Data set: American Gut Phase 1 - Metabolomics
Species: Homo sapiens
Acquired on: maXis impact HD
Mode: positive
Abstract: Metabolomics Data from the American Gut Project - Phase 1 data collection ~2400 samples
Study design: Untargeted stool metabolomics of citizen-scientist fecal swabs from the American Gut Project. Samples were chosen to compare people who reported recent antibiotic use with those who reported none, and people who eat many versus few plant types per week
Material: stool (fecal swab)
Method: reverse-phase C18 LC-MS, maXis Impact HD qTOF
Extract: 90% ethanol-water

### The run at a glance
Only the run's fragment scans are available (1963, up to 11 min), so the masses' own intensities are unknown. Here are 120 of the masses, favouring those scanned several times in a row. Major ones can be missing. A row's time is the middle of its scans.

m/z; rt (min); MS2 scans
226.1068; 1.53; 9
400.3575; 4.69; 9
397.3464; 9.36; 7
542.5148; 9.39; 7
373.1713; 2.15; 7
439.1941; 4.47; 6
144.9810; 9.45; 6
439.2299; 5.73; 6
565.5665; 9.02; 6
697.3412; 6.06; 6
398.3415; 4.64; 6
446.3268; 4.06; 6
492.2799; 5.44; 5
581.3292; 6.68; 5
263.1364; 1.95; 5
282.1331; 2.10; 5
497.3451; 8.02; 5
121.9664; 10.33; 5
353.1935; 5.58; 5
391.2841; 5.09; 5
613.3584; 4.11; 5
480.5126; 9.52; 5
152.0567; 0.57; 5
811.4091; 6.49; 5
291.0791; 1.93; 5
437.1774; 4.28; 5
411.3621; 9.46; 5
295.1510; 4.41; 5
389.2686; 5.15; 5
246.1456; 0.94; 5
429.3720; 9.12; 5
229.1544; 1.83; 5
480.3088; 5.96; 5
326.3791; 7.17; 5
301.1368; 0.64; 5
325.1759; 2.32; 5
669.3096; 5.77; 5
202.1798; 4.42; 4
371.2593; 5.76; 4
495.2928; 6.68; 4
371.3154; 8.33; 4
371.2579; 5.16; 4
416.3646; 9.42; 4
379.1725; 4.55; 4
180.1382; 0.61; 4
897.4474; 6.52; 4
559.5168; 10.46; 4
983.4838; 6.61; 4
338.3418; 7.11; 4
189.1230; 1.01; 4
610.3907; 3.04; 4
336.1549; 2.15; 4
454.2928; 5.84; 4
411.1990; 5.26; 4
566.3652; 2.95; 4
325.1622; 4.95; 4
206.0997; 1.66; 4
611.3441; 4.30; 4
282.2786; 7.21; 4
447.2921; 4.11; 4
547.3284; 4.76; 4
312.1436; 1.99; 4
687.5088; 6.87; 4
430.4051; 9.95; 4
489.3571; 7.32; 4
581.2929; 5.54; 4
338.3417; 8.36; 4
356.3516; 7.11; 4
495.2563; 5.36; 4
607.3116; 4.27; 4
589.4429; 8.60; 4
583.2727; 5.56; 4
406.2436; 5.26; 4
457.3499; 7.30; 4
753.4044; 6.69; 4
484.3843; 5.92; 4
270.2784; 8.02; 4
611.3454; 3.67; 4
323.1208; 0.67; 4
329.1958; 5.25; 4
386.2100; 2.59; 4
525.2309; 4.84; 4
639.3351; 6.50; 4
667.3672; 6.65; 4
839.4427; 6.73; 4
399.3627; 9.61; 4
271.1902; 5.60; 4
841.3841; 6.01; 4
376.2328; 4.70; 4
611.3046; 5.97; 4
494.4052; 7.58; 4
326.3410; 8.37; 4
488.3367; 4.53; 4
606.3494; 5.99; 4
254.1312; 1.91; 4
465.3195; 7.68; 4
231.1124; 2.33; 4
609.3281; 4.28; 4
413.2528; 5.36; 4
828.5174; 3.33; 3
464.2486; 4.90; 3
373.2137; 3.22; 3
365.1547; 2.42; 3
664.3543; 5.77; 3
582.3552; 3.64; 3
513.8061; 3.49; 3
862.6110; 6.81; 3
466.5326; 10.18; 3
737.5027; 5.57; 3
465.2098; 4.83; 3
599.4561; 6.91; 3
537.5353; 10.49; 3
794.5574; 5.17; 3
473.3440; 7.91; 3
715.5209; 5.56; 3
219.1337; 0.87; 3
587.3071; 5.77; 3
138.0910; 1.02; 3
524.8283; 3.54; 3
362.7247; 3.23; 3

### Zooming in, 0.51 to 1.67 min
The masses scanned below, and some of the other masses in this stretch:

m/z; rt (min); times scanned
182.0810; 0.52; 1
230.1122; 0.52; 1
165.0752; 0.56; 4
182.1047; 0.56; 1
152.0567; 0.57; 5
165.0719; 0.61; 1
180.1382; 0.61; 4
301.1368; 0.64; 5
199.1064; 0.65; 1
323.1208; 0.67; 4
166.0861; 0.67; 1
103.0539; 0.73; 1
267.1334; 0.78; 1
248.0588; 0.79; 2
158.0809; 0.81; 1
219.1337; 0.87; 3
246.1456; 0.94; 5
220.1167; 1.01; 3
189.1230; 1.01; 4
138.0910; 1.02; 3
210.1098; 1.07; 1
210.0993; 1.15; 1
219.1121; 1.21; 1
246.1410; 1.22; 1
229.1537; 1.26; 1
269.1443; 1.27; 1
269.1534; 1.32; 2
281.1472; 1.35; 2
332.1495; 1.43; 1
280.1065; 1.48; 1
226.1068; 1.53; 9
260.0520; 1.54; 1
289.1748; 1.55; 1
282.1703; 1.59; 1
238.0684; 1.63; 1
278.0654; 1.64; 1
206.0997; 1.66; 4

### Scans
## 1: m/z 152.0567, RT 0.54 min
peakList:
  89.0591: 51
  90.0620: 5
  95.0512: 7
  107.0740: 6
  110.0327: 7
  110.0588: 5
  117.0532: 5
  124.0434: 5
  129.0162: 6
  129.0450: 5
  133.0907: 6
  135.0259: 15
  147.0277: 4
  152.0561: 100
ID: Composition C5H6N5O+; not identified further. A better scan would help confirm this.

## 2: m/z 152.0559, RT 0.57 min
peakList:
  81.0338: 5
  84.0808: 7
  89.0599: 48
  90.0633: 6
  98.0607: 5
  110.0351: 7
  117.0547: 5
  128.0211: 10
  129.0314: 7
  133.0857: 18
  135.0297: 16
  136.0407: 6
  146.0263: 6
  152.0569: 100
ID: Composition C5H6N5O+; not identified further.

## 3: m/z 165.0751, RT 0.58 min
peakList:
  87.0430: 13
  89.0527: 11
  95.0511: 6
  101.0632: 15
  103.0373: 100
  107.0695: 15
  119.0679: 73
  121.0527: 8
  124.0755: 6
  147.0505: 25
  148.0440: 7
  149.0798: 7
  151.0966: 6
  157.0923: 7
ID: Best ion formula, uncertain: C6H13O5+. A better scan would help confirm this. Much of the strong signal is not assigned to this ion.

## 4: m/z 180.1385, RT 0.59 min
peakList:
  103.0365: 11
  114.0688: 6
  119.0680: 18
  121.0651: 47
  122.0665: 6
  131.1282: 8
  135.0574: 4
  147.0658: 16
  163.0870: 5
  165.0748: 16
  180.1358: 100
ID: Precursor loses C3H9N to 121.0651. Fragments with one fitting formula: 121.0651 C8H9O+. No confident formula. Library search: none.

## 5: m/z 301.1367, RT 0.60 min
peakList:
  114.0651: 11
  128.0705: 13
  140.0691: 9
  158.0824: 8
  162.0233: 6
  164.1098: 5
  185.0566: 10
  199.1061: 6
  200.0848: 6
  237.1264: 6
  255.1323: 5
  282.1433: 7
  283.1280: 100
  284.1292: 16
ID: Fragments with one fitting formula: 128.0705 C6H10NO2+, 114.0651 C4H8N3O+. No confident formula. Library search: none.

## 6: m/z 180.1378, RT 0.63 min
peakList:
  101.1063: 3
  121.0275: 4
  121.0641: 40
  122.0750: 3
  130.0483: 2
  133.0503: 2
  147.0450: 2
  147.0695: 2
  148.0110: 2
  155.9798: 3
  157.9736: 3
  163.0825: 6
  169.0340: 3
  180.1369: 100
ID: Best ion formula, uncertain: C11H18NO+.
Assigned peaks: 121.0641 C8H9O+; 180.1369 C11H18NO+ precursor

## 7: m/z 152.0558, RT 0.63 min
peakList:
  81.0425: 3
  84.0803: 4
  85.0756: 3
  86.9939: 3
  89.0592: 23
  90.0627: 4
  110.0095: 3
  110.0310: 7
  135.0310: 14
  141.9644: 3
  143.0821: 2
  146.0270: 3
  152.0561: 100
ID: Best ion formula, uncertain: C5H6N5O+. A better scan would help confirm this.

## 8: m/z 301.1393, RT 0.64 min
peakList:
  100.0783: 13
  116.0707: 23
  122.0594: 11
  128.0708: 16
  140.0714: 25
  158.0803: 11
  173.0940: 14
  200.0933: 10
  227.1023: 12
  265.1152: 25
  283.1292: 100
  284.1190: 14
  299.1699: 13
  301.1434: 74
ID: Precursor loses H2O to 283.1292. Ranked ion formulas (unconfirmed): C13H21N2O6+, score 0.85. Top candidate: [M+H]+ of C13H20N2O6. Assuming C13H21N2O6+: fragment formulas: 283.1292 C13H19N2O5+, 227.1023 C10H15N2O4+, 158.0803 C7H12NO3+, 128.0708 C6H10NO2+, 122.0594 C7H8NO+, 116.0707 C5H10NO2+. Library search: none.

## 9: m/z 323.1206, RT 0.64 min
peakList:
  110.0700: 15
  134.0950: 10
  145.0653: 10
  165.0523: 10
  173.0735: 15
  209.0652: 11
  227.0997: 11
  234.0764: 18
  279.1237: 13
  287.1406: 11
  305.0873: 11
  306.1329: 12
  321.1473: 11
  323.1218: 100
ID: Best ion formula, uncertain: C13H20N2NaO6+. Another ion of the same compound would help confirm this.

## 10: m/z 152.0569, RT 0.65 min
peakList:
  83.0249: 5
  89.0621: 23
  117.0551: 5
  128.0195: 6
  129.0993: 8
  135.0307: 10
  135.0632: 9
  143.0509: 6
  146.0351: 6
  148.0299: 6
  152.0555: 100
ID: Composition C5H6N5O+; not identified further. A better scan would help confirm this.

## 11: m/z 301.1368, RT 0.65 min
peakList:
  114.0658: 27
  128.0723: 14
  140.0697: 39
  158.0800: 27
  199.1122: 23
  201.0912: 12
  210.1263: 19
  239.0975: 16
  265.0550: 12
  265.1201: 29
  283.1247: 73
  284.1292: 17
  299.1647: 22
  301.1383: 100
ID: Precursor loses H2O to 283.1247. No confident formula. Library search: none.

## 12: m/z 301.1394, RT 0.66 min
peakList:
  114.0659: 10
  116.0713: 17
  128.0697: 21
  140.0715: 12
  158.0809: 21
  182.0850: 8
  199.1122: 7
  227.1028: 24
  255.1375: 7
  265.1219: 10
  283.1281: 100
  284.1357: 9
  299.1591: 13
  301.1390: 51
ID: Best ion formula, uncertain: C13H21N2O6+.
Assigned peaks: 128.0697 C6H10NO2+; 158.0809 C7H12NO3+; 227.1028 C10H15N2O4+; 283.1281 C13H19N2O5+; 301.1390 C13H21N2O6+ precursor

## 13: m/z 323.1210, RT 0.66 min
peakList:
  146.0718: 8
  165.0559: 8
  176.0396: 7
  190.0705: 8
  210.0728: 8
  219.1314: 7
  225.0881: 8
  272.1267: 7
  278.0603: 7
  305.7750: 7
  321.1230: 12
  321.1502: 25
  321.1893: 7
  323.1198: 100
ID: Best ion formula, uncertain: C13H20N2NaO6+. Another ion of the same compound would help confirm this.

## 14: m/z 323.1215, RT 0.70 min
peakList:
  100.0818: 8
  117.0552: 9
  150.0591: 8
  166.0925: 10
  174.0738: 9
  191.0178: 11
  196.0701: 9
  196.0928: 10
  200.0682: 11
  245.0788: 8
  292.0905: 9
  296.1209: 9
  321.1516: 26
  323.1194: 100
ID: Best ion formula, uncertain: C13H20N2NaO6+. Another ion of the same compound would help confirm this.

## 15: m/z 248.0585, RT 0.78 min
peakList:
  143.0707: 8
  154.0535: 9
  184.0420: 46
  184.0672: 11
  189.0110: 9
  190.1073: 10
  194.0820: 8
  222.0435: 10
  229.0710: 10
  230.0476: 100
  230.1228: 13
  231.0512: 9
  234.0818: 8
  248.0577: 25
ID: Best ion formula, uncertain: C9H14NO5S+.
Assigned peaks: 143.0707 C7H11O3+; 184.0420 C8H10NO2S+; 222.0435 C7H12NO5S+; 230.0476 C9H12NO4S+; 248.0577 C9H14NO5S+ precursor

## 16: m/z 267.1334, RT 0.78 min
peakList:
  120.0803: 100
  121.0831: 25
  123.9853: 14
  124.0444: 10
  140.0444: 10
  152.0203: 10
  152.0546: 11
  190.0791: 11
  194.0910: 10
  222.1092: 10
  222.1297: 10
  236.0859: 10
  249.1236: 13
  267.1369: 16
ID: Best ion formula, uncertain: C13H19N2O4+. Likely class: Carboxylic acids and derivatives.
Assigned peaks: 120.0803 C8H10N+; 152.0203 C6H4N2O3+•; 249.1236 C13H17N2O3+

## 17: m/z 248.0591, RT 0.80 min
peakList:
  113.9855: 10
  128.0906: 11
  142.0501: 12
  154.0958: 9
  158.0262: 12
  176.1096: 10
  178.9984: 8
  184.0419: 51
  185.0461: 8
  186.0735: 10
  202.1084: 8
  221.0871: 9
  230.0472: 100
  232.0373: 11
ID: Precursor loses H2O to 230.0472, CH2O2 + H2O to 184.0419. Fragments with one fitting formula: 142.0501 C6H8NO3+. Ranked ion formulas (unconfirmed): C9H14NO5S+, score 0.41. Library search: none.

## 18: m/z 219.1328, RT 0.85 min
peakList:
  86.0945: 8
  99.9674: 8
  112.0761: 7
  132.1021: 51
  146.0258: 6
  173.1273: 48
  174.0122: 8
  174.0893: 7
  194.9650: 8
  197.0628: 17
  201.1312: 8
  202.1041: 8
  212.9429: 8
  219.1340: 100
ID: Likely Serylleucine, CC(C)CC(NC(=O)C(N)CO)C(=O)O or a close isomer (C9H18N2O4, [M+H]+). Likely class: Carboxylic acids and derivatives.
Ranked candidates for C9H18N2O4 [M+H]+: Serylleucine, CC(C)CC(NC(=O)C(N)CO)C(=O)O 0.43; CC(C)CC(NC(=O)C(O)CN)C(=O)O 0.05; something else 0.52
Assigned peaks: 112.0761 C6H10NO+; 132.1021 C6H14NO2+; 173.1273 C8H17N2O2+; 219.1340 C9H19N2O4+ precursor

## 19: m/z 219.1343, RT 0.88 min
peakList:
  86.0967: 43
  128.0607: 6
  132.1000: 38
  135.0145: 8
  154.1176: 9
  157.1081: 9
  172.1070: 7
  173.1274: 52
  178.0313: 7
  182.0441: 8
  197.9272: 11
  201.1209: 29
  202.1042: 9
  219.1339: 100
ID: Likely formula C9H18N2O4 ([M+H]+, ion C9H19N2O4+).

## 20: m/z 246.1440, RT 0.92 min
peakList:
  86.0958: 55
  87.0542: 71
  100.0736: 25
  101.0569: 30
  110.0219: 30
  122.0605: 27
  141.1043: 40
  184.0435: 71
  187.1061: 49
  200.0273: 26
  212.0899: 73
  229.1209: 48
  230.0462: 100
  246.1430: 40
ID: Best ion formula, uncertain: C10H20N3O4+. A better scan would help confirm this.

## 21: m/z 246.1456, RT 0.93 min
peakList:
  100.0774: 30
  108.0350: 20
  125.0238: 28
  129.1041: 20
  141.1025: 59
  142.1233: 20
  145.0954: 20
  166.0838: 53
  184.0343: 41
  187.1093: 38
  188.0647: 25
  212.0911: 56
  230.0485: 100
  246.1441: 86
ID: Best ion formula, uncertain: C10H20N3O4+. A better scan would help confirm this.

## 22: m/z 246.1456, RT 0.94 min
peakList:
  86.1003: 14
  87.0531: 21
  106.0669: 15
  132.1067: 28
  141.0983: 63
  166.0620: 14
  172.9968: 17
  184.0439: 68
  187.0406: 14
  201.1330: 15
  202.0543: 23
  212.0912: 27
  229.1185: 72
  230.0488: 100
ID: Best ion formula, uncertain: C10H20N3O4+. A better scan would help confirm this.

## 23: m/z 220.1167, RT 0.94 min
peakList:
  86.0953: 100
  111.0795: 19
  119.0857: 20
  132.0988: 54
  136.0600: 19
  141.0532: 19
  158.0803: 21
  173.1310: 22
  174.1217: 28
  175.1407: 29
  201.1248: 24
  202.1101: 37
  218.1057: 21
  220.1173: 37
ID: Composition C9H18NO5+; not identified further. A better scan would help confirm this.

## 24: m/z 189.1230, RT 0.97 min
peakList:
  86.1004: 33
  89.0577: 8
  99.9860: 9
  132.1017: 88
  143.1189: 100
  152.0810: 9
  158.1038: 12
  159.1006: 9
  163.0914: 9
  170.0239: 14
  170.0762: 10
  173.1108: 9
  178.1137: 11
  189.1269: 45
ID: Composition C8H17N2O3+; not identified further. A better scan would help confirm this.

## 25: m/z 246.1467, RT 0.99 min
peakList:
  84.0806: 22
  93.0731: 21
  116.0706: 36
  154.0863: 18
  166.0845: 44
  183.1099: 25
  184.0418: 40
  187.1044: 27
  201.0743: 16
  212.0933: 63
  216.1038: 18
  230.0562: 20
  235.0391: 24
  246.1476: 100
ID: Fragments with one fitting formula: 154.0863 C8H12NO2+, 116.0706 C5H10NO2+, 84.0806 C5H10N+. Often a marker: 84.0806 (lysine or pipecolate immonium); isomers are possible. No confident formula. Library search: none.

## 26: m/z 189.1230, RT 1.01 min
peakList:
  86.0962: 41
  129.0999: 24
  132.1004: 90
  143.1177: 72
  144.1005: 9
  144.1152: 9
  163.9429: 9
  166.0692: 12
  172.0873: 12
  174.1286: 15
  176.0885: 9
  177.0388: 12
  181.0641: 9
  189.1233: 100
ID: Composition C8H17N2O3+; not identified further. A better scan would help confirm this.

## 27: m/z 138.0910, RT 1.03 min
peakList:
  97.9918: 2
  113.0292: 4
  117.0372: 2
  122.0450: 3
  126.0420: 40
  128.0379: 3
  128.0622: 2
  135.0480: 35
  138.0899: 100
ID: Best ion formula, uncertain: C8H12NO+. A better scan would help confirm this.

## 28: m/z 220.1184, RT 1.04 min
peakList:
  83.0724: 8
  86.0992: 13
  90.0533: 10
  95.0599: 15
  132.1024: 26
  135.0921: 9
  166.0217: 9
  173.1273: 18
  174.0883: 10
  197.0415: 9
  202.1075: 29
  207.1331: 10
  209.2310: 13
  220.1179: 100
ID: Tentatively pantothenic acid, CC(C)(CO)C(O)C(=O)NCCC(=O)O (C9H17NO5, [M+H]+).

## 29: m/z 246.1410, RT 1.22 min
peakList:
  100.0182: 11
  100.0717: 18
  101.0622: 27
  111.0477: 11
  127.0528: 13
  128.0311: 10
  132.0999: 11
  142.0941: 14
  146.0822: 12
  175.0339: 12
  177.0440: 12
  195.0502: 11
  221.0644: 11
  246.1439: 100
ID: No confident formula. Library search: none.

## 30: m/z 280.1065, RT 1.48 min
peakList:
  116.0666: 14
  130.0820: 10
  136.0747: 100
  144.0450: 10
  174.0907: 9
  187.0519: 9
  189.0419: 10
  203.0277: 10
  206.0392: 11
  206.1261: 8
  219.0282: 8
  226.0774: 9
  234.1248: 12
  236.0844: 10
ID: Precursor loses C3H9NO2 to 189.0419. No confident formula. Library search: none.

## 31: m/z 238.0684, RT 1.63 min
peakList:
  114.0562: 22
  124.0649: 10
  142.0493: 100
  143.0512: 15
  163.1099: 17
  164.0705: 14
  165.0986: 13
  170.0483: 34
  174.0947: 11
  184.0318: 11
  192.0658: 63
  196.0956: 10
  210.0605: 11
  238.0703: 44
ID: Fragments with one fitting formula: 142.0493 C6H8NO3+. No confident formula. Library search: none.

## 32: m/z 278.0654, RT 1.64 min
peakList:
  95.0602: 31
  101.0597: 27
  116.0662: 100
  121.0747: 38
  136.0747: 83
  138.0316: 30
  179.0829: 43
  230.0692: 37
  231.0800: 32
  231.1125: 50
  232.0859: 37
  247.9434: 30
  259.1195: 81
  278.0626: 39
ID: Fragments with one fitting formula: 101.0597 C5H9O2+, 95.0602 C5H7N2+. No confident formula. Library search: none.

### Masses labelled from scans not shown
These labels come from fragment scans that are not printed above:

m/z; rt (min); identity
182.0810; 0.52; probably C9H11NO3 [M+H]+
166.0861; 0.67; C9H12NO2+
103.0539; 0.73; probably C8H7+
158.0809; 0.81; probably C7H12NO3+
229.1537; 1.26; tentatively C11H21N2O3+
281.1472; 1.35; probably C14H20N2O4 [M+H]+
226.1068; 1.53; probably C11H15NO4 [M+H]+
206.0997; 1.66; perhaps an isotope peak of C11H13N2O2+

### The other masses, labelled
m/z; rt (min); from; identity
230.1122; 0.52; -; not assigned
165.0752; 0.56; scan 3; tentatively C6H13O5+ (the spectrum may be mixed)
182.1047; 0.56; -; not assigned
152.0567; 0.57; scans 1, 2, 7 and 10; probably C5H6N5O+
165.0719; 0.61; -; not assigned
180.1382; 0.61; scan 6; tentatively C11H18NO+
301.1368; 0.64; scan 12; tentatively C13H21N2O6+
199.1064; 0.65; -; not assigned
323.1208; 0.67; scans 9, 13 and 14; tentatively C13H20N2NaO6+
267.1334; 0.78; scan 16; tentatively C13H19N2O4+
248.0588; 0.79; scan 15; tentatively C9H14NO5S+
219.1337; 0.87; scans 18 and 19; likely Serylleucine or an isomer, C9H18N2O4 [M+H]+
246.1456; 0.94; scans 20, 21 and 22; tentatively C10H20N3O4+
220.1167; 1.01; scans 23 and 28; tentatively pantothenic acid, C9H17NO5 [M+H]+
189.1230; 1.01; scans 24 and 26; probably C8H17N2O3+
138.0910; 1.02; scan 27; tentatively C8H12NO+
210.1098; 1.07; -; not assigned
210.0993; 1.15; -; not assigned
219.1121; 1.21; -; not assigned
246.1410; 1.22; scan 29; not assigned
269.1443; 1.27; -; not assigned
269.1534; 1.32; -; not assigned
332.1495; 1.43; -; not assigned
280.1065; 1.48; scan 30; not assigned
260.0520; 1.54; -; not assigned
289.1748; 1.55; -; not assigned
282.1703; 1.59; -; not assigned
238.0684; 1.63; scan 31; not assigned
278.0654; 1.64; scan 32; not assigned